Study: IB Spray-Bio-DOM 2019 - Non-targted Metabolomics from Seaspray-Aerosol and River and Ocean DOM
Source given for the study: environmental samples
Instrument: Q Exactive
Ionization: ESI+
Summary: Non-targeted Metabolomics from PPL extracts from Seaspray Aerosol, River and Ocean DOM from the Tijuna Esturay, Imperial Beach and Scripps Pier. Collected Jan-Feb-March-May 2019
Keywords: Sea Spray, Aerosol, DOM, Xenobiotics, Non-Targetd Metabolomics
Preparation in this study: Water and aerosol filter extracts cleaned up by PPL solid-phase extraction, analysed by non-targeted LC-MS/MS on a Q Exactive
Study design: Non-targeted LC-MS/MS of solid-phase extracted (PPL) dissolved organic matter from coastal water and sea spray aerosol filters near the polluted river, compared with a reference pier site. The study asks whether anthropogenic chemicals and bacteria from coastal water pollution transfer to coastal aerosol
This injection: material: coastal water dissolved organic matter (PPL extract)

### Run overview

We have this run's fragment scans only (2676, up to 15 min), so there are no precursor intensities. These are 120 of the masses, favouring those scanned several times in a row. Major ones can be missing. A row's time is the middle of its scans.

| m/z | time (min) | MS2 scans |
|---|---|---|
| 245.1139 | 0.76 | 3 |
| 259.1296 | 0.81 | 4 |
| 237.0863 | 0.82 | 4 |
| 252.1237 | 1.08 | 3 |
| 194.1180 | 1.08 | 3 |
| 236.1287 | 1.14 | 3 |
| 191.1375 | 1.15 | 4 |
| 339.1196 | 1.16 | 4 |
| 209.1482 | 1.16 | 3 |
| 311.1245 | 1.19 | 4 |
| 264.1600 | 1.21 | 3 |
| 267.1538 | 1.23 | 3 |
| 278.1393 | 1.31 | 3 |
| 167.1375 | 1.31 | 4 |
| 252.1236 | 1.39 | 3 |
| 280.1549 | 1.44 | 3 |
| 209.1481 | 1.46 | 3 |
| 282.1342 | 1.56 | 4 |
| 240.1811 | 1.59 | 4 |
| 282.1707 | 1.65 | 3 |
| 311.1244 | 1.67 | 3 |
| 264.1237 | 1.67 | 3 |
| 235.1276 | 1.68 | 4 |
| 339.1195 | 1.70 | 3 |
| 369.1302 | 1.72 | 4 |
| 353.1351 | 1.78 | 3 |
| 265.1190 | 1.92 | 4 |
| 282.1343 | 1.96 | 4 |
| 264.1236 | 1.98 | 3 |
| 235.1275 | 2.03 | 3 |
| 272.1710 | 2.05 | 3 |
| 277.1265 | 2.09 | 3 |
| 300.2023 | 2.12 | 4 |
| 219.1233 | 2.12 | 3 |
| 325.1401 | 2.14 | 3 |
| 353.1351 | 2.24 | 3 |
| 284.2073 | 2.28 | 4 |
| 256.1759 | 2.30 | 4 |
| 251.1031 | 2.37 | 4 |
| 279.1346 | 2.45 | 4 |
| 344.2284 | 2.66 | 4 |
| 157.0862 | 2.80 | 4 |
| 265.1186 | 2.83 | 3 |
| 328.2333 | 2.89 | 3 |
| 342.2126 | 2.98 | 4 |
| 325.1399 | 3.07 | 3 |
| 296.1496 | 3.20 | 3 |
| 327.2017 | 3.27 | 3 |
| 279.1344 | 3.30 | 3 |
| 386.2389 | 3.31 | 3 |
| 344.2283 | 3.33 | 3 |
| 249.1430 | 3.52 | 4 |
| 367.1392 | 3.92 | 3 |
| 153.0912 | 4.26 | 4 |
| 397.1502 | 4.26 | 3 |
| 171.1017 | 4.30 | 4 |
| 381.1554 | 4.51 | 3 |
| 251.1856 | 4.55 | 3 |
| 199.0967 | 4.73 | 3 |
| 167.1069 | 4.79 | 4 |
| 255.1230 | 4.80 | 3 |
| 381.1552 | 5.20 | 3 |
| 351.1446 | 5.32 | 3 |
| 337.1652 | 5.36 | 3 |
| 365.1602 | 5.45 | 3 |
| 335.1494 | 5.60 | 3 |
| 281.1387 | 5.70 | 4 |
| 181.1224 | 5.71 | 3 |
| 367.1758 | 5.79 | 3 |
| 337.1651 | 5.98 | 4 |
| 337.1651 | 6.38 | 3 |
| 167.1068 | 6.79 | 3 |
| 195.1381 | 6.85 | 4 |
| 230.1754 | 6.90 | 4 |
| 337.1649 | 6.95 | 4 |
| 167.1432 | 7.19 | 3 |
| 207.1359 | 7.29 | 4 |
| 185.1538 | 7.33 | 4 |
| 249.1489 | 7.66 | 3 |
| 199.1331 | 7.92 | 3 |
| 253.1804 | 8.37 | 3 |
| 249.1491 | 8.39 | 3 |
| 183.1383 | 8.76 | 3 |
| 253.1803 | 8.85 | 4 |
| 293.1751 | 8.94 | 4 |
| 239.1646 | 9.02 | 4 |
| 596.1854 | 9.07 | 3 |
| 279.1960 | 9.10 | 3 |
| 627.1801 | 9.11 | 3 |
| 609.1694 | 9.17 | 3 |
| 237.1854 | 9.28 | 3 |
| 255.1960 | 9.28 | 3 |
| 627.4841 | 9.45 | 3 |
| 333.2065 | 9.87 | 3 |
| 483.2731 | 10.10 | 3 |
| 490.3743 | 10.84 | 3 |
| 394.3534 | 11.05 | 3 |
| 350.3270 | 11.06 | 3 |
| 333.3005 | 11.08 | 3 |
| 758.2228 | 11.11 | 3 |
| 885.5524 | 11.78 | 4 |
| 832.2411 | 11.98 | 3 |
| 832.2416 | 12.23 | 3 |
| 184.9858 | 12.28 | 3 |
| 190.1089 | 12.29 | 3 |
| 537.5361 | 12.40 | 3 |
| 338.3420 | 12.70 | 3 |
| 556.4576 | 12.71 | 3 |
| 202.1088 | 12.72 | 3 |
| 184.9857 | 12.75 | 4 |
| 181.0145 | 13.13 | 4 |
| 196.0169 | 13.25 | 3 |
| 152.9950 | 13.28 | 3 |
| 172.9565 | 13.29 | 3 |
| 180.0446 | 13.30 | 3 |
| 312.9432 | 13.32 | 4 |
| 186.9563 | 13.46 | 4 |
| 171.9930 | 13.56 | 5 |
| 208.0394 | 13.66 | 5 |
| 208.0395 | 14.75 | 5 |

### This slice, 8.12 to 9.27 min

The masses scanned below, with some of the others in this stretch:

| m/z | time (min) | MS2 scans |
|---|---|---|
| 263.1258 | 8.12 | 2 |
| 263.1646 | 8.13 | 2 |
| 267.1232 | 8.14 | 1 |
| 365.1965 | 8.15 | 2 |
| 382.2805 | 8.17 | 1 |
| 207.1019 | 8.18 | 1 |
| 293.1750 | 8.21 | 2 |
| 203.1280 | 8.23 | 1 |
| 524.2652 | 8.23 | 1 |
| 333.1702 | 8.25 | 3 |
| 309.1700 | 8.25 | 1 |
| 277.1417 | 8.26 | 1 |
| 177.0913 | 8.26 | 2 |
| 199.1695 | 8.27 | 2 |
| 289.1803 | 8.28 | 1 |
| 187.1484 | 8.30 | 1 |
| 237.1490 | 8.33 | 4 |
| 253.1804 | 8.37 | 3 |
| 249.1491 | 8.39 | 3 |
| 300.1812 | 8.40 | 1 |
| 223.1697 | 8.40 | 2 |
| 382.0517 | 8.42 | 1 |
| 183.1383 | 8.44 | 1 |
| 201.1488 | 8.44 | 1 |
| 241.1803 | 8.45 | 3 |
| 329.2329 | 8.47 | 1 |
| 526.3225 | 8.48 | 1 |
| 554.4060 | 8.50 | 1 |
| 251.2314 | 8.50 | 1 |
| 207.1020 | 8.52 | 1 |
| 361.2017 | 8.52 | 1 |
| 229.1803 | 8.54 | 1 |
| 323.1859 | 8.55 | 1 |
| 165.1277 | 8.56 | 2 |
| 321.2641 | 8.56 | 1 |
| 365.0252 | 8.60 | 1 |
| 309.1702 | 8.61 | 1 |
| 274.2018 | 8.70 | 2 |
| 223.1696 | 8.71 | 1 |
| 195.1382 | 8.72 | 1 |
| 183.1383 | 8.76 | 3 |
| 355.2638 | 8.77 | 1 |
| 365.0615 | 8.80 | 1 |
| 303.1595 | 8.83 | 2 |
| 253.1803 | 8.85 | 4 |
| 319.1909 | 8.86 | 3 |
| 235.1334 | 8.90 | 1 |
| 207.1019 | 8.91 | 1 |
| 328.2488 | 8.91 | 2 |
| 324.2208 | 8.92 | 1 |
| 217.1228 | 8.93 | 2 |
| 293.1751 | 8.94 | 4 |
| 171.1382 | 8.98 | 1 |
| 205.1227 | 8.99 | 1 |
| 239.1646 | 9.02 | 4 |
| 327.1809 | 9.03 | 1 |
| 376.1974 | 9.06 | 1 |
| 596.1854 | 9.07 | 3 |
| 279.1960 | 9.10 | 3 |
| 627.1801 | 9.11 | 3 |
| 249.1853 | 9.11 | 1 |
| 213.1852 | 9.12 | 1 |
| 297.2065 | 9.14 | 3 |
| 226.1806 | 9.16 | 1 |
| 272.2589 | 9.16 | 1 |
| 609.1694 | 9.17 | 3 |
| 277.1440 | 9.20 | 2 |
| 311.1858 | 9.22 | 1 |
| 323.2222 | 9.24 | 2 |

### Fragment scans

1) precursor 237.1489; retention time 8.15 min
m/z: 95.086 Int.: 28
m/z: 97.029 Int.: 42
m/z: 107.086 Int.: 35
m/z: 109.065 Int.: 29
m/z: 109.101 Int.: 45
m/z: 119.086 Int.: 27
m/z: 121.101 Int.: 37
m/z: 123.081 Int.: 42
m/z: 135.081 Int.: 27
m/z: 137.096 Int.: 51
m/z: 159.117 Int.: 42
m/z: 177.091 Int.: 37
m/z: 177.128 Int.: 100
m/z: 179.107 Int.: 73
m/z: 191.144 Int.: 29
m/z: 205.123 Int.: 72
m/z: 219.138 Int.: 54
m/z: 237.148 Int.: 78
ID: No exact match. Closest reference: Eremofortin B, C=C(C)C1CC2(C)C(=CC1=O)C1OC1C(O)C2C ([M+H]+ 249.1485), shifted by -12.0000 (-C). So [M+H]+ of C14H20O3. The link is tentative.
Peak assignments:
237.148 precursor
219.138 C14H19O2+
191.144 C13H19O+
179.107 C11H15O2+
177.128 C12H17O+
177.091 C11H13O2+
159.117 C12H15+
137.096 C9H13O+
135.081 C9H11O+
119.086 C9H11+
109.101 C8H13+
109.065 C7H9O+
107.086 C8H11+
95.086 C7H11+

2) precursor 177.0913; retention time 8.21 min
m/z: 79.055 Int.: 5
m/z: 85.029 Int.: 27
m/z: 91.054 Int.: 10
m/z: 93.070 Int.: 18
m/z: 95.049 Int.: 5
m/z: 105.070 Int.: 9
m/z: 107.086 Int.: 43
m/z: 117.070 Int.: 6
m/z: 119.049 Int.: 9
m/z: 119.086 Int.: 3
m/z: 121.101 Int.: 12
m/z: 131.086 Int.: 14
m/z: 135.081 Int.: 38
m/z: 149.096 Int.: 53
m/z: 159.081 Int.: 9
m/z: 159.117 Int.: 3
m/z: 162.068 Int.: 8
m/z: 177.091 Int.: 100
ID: Composition C11H13O2+; not identified further. Confidence 1.00.
Peak assignments:
177.091 precursor
162.068 C10H10O2+•
159.081 C11H11O+
149.096 C10H13O+
135.081 C9H11O+
131.086 C10H11+
119.086 C9H11+
119.049 C8H7O+
117.070 C9H9+
107.086 C8H11+
105.070 C8H9+
95.049 C6H7O+
93.070 C7H9+
91.054 C7H7+
85.029 C4H5O2+
79.055 C6H7+

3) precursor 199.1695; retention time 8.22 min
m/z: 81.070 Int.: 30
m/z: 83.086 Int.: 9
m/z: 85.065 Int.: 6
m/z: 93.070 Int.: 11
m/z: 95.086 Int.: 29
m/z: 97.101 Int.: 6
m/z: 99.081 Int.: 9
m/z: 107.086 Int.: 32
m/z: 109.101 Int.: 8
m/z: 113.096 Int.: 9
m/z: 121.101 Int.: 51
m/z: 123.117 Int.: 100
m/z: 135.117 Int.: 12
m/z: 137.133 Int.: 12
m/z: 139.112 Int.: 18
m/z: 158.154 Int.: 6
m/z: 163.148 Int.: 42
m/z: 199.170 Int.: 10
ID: C12H23O2+; most likely C12H22O2 as [M+H]+. No structure assigned. Confidence 0.82.
Peak assignments:
199.170 precursor
163.148 C12H19+
139.112 C9H15O+
137.133 C10H17+
135.117 C10H15+
123.117 C9H15+
113.096 C7H13O+
109.101 C8H13+
107.086 C8H11+
99.081 C6H11O+
97.101 C7H13+
95.086 C7H11+
93.070 C7H9+
85.065 C5H9O+
83.086 C6H11+
81.070 C6H9+

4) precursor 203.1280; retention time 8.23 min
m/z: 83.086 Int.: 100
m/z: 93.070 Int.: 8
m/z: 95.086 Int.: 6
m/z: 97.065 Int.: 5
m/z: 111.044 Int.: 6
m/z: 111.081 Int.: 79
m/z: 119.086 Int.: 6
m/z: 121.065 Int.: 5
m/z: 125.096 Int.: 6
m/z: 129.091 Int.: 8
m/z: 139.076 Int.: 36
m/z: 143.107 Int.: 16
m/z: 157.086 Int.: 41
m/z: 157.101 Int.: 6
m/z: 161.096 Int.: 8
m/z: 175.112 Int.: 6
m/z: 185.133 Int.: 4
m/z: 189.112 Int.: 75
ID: C10H19O4+; most likely C10H18O4 as [M+H]+. No structure assigned. Confidence 0.97. Likely class: Fatty Acyls.
Peak assignments:
189.112 C9H17O4+
157.086 C8H13O3+
143.107 C8H15O2+
139.076 C8H11O2+
129.091 C7H13O2+
125.096 C8H13O+
121.065 C8H9O+
119.086 C9H11+
111.081 C7H11O+
111.044 C6H7O2+
97.065 C6H9O+
95.086 C7H11+
93.070 C7H9+
83.086 C6H11+
Possible structures for C10H18O4 [M+H]+ (probability):
8-ethoxy-8-oxooctanoic acid, CCOC(=O)CCCCCCC(=O)O (18%)
Dimethyl suberate, COC(=O)CCCCCCC(=O)OC (13%)
Sebacic acid, O=C(O)CCCCCCCCC(=O)O (9%)
COC(=O)CCCCCCCC(=O)O (8%)
other (52%)

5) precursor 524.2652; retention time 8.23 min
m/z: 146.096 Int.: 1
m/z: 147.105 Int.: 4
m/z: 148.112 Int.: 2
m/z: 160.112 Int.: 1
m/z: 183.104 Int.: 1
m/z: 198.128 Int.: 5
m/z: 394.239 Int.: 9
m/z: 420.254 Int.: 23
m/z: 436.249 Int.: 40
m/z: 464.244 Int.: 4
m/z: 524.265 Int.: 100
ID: Tentative composition C30H38NO7+. Confidence 0.69.
Peak assignments:
524.265 precursor
464.244 C28H34NO5+
436.249 C27H34NO4+
420.254 C27H34NO3+
394.239 C25H32NO3+
198.128 C14H16N+
148.112 C10H14N+

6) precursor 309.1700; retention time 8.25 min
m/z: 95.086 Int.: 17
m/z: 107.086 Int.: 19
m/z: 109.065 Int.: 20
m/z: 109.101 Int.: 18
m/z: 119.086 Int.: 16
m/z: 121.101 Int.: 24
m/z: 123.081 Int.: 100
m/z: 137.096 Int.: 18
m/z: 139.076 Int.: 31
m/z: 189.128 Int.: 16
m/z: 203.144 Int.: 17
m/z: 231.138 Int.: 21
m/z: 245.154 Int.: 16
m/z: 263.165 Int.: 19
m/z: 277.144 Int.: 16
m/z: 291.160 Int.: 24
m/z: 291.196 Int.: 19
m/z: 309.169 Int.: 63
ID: Composition C17H25O5+; not identified further. Confidence 1.00.
Peak assignments:
309.169 precursor
291.160 C17H23O4+
277.144 C16H21O4+
263.165 C16H23O3+
245.154 C16H21O2+
231.138 C15H19O2+
203.144 C14H19O+
189.128 C13H17O+
139.076 C8H11O2+
137.096 C9H13O+
119.086 C9H11+
109.101 C8H13+
109.065 C7H9O+
107.086 C8H11+
95.086 C7H11+

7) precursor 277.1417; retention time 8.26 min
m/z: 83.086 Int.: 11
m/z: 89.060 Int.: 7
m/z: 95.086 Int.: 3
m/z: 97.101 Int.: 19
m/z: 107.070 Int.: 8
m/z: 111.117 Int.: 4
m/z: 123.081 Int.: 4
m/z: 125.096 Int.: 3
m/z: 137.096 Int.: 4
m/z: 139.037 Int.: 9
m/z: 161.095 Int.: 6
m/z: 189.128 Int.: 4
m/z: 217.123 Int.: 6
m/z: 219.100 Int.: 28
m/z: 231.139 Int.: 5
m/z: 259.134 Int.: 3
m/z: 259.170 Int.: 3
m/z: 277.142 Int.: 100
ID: Composition C14H22NaO4+; not identified further. Another ion of the same compound would help confirm this. Confidence 0.95.
Peak assignments:
277.142 precursor
219.100 C11H16NaO3+
217.123 C14H17O2+
189.128 C13H17O+
161.095 C9H14NaO+
139.037 C5H8NaO3+
137.096 C9H13O+
125.096 C8H13O+
111.117 C8H15+
107.070 C4H11O3+
97.101 C7H13+
95.086 C7H11+
83.086 C6H11+

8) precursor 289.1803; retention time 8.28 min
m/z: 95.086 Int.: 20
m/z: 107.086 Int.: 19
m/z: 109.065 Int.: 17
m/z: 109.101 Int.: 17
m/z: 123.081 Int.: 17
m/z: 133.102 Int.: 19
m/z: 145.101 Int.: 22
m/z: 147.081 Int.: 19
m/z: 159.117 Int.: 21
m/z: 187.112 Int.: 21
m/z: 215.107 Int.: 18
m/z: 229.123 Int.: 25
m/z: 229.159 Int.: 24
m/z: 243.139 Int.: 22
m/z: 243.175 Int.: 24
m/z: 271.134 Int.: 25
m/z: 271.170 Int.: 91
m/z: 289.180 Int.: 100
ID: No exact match. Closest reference: 3,8,12,16-tetramethyl-7,18-dioxatricyclo[13.3.0.06,8]octadeca-2,11,15-trien-17-one, CC1=CCCC2(C)OC2CCC(C)=CC2OC(=O)C(C)=C2CC1 ([M+H]+ 317.2111), shifted by -28.0313 (-C2H4). Likely C18H24O3, observed as [M+H]+. The link is tentative.
Peak assignments:
289.180 precursor
271.170 C18H23O2+
243.175 C17H23O+
229.159 C16H21O+
159.117 C12H15+
147.081 C10H11O+
145.101 C11H13+
133.102 C10H13+
109.101 C8H13+
107.086 C8H11+
95.086 C7H11+

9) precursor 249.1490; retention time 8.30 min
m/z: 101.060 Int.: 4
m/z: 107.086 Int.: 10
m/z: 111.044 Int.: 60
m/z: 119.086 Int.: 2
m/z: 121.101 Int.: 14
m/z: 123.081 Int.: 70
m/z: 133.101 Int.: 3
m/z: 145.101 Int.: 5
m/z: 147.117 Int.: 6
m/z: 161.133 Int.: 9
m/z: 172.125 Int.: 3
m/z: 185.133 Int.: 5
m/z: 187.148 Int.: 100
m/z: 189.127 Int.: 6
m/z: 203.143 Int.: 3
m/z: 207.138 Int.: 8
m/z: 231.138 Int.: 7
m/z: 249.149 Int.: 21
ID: Composition C15H21O3+; not identified further. Confidence 1.00.
Peak assignments:
249.149 precursor
231.138 C15H19O2+
207.138 C13H19O2+
189.127 C13H17O+
187.148 C14H19+
185.133 C14H17+
161.133 C12H17+
147.117 C11H15+
145.101 C11H13+
111.044 C6H7O2+
107.086 C8H11+

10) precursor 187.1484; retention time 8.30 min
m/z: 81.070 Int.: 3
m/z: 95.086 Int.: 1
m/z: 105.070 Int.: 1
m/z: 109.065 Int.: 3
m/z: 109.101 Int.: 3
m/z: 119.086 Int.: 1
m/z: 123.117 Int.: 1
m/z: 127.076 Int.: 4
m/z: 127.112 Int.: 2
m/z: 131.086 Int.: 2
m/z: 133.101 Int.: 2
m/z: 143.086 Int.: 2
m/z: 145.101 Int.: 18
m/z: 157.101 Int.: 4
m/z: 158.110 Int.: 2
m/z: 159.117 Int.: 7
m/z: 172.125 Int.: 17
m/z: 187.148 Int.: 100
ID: Composition C14H19+; not identified further. Confidence 1.00.
Peak assignments:
187.148 precursor
172.125 C13H16+•
159.117 C12H15+
158.110 C12H14+•
157.101 C12H13+
145.101 C11H13+
143.086 C11H11+
133.101 C10H13+
131.086 C10H11+
123.117 C9H15+
119.086 C9H11+
109.101 C8H13+
105.070 C8H9+
95.086 C7H11+
81.070 C6H9+

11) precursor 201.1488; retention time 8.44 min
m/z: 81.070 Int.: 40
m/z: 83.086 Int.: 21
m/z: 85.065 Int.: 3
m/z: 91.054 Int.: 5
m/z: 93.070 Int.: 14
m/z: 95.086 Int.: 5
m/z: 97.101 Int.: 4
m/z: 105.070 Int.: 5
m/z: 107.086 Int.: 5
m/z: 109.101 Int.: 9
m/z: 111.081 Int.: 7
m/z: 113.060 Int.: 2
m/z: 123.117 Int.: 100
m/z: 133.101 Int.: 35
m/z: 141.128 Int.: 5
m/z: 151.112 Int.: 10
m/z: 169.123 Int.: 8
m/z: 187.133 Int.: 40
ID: Composition C11H21O3+; not identified further. Confidence 1.00.
Peak assignments:
187.133 C10H19O3+
169.123 C10H17O2+
151.112 C10H15O+
141.128 C9H17O+
133.101 C10H13+
123.117 C9H15+
111.081 C7H11O+
109.101 C8H13+
107.086 C8H11+
105.070 C8H9+
95.086 C7H11+
93.070 C7H9+
91.054 C7H7+
83.086 C6H11+
81.070 C6H9+

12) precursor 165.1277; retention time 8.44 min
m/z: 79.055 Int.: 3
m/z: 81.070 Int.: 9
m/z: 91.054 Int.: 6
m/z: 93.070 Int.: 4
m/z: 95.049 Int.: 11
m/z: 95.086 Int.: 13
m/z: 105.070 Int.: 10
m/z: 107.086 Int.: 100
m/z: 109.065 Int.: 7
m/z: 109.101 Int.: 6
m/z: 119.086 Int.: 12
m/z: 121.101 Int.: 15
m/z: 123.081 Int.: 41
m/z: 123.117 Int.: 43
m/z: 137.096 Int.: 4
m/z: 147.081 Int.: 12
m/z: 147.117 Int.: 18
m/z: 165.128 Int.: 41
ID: Composition C11H17O+; not identified further. Confidence 1.00.
Peak assignments:
165.128 precursor
147.117 C11H15+
123.117 C9H15+
119.086 C9H11+
109.101 C8H13+
109.065 C7H9O+
107.086 C8H11+
105.070 C8H9+
95.086 C7H11+
95.049 C6H7O+
93.070 C7H9+
91.054 C7H7+
81.070 C6H9+

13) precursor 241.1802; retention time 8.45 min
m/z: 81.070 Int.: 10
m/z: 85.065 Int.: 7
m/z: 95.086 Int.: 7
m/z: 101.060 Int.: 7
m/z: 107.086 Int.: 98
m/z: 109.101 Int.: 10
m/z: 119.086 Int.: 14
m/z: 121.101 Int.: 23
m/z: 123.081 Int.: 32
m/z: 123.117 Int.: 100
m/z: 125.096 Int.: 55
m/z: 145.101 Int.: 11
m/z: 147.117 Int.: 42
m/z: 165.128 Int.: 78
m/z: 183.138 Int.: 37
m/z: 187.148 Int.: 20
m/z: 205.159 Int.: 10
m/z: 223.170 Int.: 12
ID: C14H25O3+; most likely C14H24O3 as [M+H]+. No structure assigned. Confidence 0.82.
Peak assignments:
223.170 C14H23O2+
205.159 C14H21O+
187.148 C14H19+
183.138 C11H19O2+
165.128 C11H17O+
147.117 C11H15+
145.101 C11H13+
125.096 C8H13O+
123.117 C9H15+
119.086 C9H11+
109.101 C8H13+
107.086 C8H11+
101.060 C5H9O2+
95.086 C7H11+
85.065 C5H9O+
81.070 C6H9+

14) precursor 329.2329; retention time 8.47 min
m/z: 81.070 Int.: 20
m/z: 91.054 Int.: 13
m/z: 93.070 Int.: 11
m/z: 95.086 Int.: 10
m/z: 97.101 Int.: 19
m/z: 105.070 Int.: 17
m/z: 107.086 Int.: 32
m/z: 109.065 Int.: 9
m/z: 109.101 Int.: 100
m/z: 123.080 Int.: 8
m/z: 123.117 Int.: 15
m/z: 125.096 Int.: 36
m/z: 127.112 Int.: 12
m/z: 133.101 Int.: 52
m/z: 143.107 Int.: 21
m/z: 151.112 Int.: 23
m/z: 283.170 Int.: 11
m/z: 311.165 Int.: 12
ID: Composition C18H33O5+; not identified further. Confidence 0.99.
Peak assignments:
151.112 C10H15O+
143.107 C8H15O2+
133.101 C10H13+
127.112 C8H15O+
125.096 C8H13O+
123.117 C9H15+
109.101 C8H13+
109.065 C7H9O+
107.086 C8H11+
105.070 C8H9+
97.101 C7H13+
95.086 C7H11+
93.070 C7H9+
91.054 C7H7+
81.070 C6H9+

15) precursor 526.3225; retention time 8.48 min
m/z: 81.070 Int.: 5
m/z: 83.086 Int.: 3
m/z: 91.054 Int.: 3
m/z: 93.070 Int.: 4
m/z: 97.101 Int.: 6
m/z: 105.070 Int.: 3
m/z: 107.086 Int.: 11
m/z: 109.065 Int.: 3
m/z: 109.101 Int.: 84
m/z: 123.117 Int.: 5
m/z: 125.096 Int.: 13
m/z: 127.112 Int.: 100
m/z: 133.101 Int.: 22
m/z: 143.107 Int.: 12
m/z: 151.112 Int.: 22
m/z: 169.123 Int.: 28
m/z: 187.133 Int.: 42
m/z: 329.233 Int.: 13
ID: C24H48NO11+; most likely C24H44O11 as [M+NH4]+. No structure assigned. Confidence 1.00.
Peak assignments:
329.233 C18H33O5+
187.133 C10H19O3+
169.123 C10H17O2+
151.112 C10H15O+
143.107 C8H15O2+
133.101 C10H13+
127.112 C8H15O+
125.096 C8H13O+
123.117 C9H15+
109.101 C8H13+
107.086 C8H11+
97.101 C7H13+
81.070 C6H9+

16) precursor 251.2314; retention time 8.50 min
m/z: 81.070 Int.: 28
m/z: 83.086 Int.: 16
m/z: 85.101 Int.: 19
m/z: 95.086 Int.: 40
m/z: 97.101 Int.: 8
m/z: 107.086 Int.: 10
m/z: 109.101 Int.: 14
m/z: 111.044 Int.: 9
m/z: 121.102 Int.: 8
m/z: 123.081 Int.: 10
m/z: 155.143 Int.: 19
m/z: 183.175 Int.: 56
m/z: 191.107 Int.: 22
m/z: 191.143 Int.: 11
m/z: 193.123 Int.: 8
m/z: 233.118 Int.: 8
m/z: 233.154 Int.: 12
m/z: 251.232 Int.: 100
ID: No formula scored well. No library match.

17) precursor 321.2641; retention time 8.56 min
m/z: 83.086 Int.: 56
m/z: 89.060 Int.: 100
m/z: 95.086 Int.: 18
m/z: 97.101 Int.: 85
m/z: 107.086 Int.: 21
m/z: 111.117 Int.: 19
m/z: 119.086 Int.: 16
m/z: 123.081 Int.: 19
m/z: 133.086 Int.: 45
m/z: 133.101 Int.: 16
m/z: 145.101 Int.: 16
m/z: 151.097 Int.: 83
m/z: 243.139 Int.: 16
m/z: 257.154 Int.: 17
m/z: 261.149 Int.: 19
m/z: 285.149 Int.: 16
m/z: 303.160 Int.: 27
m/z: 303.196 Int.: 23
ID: [M+H]+ of C17H36O5; a weak lead is 2-[2-[2-(2-nonoxyethoxy)ethoxy]ethoxy]ethanol, CCCCCCCCCOCCOCCOCCOCCO or something close to it. Confidence 0.51.
Peak assignments:
151.097 C6H15O4+
145.101 C11H13+
133.101 C10H13+
119.086 C9H11+
111.117 C8H15+
107.086 C8H11+
97.101 C7H13+
95.086 C7H11+
83.086 C6H11+

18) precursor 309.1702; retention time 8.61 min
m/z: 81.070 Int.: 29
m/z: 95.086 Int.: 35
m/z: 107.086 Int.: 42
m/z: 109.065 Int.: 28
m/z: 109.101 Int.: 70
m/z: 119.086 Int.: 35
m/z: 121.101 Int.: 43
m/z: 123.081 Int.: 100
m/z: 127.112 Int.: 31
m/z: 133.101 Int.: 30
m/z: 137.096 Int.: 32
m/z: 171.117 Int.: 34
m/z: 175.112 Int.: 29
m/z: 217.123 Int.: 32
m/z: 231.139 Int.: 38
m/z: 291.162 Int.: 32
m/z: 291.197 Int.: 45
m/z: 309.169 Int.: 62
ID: Composition C17H25O5+; not identified further. This scan alone may not settle the call. Confidence 0.97.
Peak assignments:
309.169 precursor
231.139 C15H19O2+
217.123 C14H17O2+
175.112 C12H15O+
171.117 C13H15+
137.096 C9H13O+
133.101 C10H13+
127.112 C8H15O+
119.086 C9H11+
109.101 C8H13+
109.065 C7H9O+
107.086 C8H11+
95.086 C7H11+
81.070 C6H9+

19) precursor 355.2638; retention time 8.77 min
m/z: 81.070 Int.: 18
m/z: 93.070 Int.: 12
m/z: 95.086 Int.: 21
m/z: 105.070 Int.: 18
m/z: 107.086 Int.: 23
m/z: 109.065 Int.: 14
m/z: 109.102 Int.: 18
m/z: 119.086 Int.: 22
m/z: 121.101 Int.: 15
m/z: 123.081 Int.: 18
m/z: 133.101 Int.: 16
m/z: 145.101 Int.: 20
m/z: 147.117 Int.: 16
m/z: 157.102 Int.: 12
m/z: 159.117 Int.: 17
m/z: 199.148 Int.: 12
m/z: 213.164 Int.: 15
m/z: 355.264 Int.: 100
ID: Composition C24H35O2+; not identified further. Confidence 1.00.
Peak assignments:
355.264 precursor
213.164 C16H21+
199.148 C15H19+
159.117 C12H15+
157.102 C12H13+
147.117 C11H15+
145.101 C11H13+
133.101 C10H13+
119.086 C9H11+
109.102 C8H13+
109.065 C7H9O+
107.086 C8H11+
105.070 C8H9+
95.086 C7H11+
93.070 C7H9+
81.070 C6H9+

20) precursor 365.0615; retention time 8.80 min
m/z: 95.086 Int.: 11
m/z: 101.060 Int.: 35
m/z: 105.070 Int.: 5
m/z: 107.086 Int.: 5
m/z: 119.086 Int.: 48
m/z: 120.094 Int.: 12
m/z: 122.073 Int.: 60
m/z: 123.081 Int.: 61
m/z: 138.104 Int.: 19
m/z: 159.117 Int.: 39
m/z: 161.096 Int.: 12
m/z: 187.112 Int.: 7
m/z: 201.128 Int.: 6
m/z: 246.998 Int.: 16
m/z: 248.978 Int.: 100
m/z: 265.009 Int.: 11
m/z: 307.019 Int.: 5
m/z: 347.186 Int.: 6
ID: Small ions: 159.117 C12H15+, 119.086 C9H11+, 107.086 C8H11+, 105.070 C8H9+, 101.060 C5H9O2+, 95.086 C7H11+. Ranked ion formulas (unconfirmed): C15H18BrN4O2+ 0.14; C19H18KO3S+ 0.08. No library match.

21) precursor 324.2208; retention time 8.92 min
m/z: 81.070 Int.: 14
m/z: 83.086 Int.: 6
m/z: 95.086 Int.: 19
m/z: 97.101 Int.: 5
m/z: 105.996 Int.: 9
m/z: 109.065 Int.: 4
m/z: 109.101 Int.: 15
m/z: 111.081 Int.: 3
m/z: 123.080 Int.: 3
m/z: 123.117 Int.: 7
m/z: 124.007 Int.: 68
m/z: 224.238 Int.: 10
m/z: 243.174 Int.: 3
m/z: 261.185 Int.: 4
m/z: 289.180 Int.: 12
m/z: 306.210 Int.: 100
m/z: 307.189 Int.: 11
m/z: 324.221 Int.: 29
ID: C15H34NO4S+; most likely C15H33NO4S as [M+H]+. No structure assigned. Confidence 0.96. Likely class: Organic sulfonic acids and derivatives.
Peak assignments:
324.221 precursor
306.210 C15H32NO3S+
224.238 C15H30N+
124.007 C2H6NO3S+
123.117 C9H15+
109.101 C8H13+
105.996 C2H4NO2S+
97.101 C7H13+
95.086 C7H11+
83.086 C6H11+
81.070 C6H9+
Possible structures for C15H33NO4S [M+H]+ (probability):
CCCCCCCCCCCCC(O)C(N)CS(=O)(=O)O (in silico) (13%)
CC(C)CCCCCCCCCC(O)C(N)CS(=O)(=O)O (in silico) (3%)
other (84%)

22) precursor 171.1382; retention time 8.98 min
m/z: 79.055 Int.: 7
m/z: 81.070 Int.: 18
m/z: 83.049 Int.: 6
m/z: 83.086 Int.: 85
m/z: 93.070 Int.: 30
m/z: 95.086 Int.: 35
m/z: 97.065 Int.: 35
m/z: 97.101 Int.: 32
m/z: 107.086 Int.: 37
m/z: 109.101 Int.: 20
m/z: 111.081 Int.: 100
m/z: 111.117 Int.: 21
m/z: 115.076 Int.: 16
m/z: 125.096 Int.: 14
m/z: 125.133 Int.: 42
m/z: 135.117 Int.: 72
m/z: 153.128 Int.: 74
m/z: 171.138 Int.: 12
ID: C10H19O2+; most likely C10H18O2 as [M+H]+. No structure assigned. Confidence 0.99. Likely class: Lactones.
Peak assignments:
171.138 precursor
153.128 C10H17O+
135.117 C10H15+
125.133 C9H17+
125.096 C8H13O+
115.076 C6H11O2+
111.117 C8H15+
111.081 C7H11O+
109.101 C8H13+
107.086 C8H11+
97.101 C7H13+
97.065 C6H9O+
95.086 C7H11+
93.070 C7H9+
83.086 C6H11+
83.049 C5H7O+
81.070 C6H9+
79.055 C6H7+

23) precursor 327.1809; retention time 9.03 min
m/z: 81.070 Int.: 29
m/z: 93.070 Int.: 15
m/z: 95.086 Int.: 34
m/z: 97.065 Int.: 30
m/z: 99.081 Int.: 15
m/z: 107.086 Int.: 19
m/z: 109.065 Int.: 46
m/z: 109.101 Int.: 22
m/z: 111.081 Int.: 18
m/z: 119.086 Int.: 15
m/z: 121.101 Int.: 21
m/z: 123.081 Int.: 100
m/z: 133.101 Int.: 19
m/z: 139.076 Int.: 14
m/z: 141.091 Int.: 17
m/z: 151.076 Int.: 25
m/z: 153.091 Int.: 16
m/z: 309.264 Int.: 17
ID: Composition C17H27O6+; not identified further. Another ion of the same compound would help confirm this. Confidence 0.95.
Peak assignments:
153.091 C9H13O2+
151.076 C9H11O2+
141.091 C8H13O2+
139.076 C8H11O2+
133.101 C10H13+
119.086 C9H11+
111.081 C7H11O+
109.101 C8H13+
109.065 C7H9O+
107.086 C8H11+
99.081 C6H11O+
97.065 C6H9O+
95.086 C7H11+
93.070 C7H9+
81.070 C6H9+

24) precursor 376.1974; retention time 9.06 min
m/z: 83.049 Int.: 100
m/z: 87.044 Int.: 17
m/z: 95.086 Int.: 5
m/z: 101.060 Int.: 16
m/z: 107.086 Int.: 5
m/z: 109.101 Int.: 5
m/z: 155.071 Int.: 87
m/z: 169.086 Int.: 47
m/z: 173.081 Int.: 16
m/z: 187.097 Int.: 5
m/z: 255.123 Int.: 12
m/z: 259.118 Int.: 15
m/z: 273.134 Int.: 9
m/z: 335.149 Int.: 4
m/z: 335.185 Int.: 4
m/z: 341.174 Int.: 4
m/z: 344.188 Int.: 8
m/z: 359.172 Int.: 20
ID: C17H30NO8+; most likely C17H26O8 as [M+NH4]+. No structure assigned. Confidence 0.97. Likely class: Carboxylic acids and derivatives.
Peak assignments:
273.134 C13H21O6+
259.118 C12H19O6+
255.123 C13H19O5+
187.097 C9H15O4+
173.081 C8H13O4+
169.086 C9H13O3+
155.071 C8H11O3+
109.101 C8H13+
107.086 C8H11+
101.060 C5H9O2+
95.086 C7H11+
87.044 C4H7O2+
83.049 C5H7O+
Possible structures for C17H26O8 [M+NH4]+ (probability):
CC1CCC(=O)OC(C)CC(=O)OC(C)CC(=O)OC(C)CC(=O)O1 (in silico) (16%)
other (84%)

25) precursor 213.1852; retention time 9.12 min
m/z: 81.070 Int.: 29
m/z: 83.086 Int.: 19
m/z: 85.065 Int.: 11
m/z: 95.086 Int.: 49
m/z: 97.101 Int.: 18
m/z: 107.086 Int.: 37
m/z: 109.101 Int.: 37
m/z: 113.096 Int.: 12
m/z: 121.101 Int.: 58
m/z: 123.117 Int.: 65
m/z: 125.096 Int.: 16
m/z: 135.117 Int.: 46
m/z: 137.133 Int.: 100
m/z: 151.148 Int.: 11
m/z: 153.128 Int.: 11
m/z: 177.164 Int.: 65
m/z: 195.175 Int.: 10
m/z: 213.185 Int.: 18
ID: C13H25O2+; most likely C13H24O2 as [M+H]+. No structure assigned. Confidence 0.97.
Peak assignments:
213.185 precursor
195.175 C13H23O+
177.164 C13H21+
153.128 C10H17O+
151.148 C11H19+
137.133 C10H17+
135.117 C10H15+
125.096 C8H13O+
123.117 C9H15+
113.096 C7H13O+
109.101 C8H13+
107.086 C8H11+
97.101 C7H13+
95.086 C7H11+
85.065 C5H9O+
83.086 C6H11+
81.070 C6H9+

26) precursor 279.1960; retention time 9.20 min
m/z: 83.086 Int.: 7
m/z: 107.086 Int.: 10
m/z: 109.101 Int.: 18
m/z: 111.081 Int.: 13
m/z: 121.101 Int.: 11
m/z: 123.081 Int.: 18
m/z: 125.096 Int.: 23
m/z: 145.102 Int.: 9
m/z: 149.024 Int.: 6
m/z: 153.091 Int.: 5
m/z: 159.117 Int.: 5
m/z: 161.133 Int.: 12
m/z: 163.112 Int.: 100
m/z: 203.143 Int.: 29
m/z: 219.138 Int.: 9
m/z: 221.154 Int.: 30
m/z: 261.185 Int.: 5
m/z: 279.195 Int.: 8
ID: Composition C17H27O3+; not identified further. Confidence 1.00.
Peak assignments:
279.195 precursor
261.185 C17H25O2+
221.154 C14H21O2+
219.138 C14H19O2+
203.143 C14H19O+
163.112 C11H15O+
161.133 C12H17+
159.117 C12H15+
153.091 C9H13O2+
145.102 C11H13+
125.096 C8H13O+
111.081 C7H11O+
109.101 C8H13+
107.086 C8H11+
83.086 C6H11+

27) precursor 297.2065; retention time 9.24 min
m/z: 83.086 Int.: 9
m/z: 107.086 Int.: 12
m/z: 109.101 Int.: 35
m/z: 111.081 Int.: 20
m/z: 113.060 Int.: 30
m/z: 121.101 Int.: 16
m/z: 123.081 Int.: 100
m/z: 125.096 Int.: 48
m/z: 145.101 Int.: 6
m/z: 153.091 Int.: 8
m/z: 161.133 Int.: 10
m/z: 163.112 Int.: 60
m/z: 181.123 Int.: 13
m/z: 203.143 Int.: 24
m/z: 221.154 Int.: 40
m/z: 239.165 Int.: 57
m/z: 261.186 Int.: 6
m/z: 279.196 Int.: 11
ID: Tentative composition C17H29O4+. Confidence 0.79.
Peak assignments:
279.196 C17H27O3+
261.186 C17H25O2+
239.165 C14H23O3+
221.154 C14H21O2+
203.143 C14H19O+
181.123 C11H17O2+
163.112 C11H15O+
161.133 C12H17+
153.091 C9H13O2+
145.101 C11H13+
125.096 C8H13O+
113.060 C6H9O2+
111.081 C7H11O+
109.101 C8H13+
107.086 C8H11+
83.086 C6H11+

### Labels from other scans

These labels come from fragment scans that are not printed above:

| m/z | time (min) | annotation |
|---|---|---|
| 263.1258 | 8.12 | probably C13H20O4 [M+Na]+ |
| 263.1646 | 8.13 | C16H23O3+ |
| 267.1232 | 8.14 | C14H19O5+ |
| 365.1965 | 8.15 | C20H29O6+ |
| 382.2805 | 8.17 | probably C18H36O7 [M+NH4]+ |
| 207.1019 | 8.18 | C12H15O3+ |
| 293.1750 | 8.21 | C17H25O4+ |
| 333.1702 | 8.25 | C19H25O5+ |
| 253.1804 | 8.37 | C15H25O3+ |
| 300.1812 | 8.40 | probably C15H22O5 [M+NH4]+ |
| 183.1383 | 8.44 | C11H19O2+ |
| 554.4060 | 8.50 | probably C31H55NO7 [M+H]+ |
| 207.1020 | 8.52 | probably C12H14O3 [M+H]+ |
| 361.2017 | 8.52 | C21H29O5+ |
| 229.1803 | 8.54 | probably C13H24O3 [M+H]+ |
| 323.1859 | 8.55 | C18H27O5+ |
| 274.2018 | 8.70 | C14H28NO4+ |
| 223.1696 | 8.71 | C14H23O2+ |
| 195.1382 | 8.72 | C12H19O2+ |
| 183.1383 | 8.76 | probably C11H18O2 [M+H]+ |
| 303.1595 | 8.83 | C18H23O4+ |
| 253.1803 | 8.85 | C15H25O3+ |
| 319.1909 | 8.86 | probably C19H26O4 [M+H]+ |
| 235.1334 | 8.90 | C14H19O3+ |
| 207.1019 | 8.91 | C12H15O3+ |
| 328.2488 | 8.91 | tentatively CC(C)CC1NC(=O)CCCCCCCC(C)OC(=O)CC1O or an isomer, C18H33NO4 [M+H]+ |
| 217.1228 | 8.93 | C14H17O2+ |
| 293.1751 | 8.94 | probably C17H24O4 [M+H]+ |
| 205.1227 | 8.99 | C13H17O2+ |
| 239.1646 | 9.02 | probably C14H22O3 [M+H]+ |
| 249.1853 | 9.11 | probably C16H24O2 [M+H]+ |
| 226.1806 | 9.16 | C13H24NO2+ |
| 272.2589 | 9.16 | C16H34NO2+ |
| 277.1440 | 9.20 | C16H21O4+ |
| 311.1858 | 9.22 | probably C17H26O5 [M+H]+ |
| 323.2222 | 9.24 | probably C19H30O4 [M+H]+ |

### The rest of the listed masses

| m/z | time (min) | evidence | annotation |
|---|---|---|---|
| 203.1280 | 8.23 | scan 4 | probably C10H18O4 [M+H]+ |
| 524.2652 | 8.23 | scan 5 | tentatively C30H38NO7+ |
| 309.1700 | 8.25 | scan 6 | C17H25O5+ |
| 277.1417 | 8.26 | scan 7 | probably C14H22NaO4+ |
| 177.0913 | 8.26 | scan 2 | C11H13O2+ |
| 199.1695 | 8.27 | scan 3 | probably C12H22O2 [M+H]+ |
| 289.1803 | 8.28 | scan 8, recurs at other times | probably C18H24O3 [M+H]+ (perhaps background, or a peak's tail) |
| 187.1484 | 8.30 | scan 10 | C14H19+ |
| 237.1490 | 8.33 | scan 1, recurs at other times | probably C14H20O3 [M+H]+ (perhaps background, or a peak's tail) |
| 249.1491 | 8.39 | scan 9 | C15H21O3+ |
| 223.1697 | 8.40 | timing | probably [M+H-H2O]+ of the molecule that gives 241.1803 (C14H24O3) |
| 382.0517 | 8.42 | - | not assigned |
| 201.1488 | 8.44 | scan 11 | C11H21O3+ |
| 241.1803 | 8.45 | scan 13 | probably C14H24O3 [M+H]+ |
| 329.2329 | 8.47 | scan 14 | C18H33O5+ |
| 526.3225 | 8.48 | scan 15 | probably C24H44O11 [M+NH4]+ |
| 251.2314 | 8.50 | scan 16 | not assigned |
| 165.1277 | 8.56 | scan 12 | C11H17O+ |
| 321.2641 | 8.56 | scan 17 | tentatively 2-[2-[2-(2-nonoxyethoxy)ethoxy]ethoxy]ethanol or an isomer, C17H36O5 [M+H]+, usually a lab contaminant |
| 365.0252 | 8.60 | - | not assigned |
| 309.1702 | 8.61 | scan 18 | probably C17H25O5+ |
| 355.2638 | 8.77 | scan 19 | C24H35O2+ |
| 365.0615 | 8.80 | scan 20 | not assigned |
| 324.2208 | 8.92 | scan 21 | probably C15H33NO4S [M+H]+ |
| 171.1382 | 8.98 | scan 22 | probably C10H18O2 [M+H]+ |
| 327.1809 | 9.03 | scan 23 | probably C17H27O6+ |
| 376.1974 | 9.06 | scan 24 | probably C17H26O8 [M+NH4]+ |
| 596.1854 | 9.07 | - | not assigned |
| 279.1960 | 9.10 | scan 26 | C17H27O3+ |
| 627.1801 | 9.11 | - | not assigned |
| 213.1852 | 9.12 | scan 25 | probably C13H24O2 [M+H]+ |
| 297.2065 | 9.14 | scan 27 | tentatively C17H29O4+ |
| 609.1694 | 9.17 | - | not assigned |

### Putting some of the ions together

- At 8.45 min, 2 masses probably come from one molecule, C14H24O3: 241.1803 [M+H]+ and 223.1697 [M+H-H2O]+.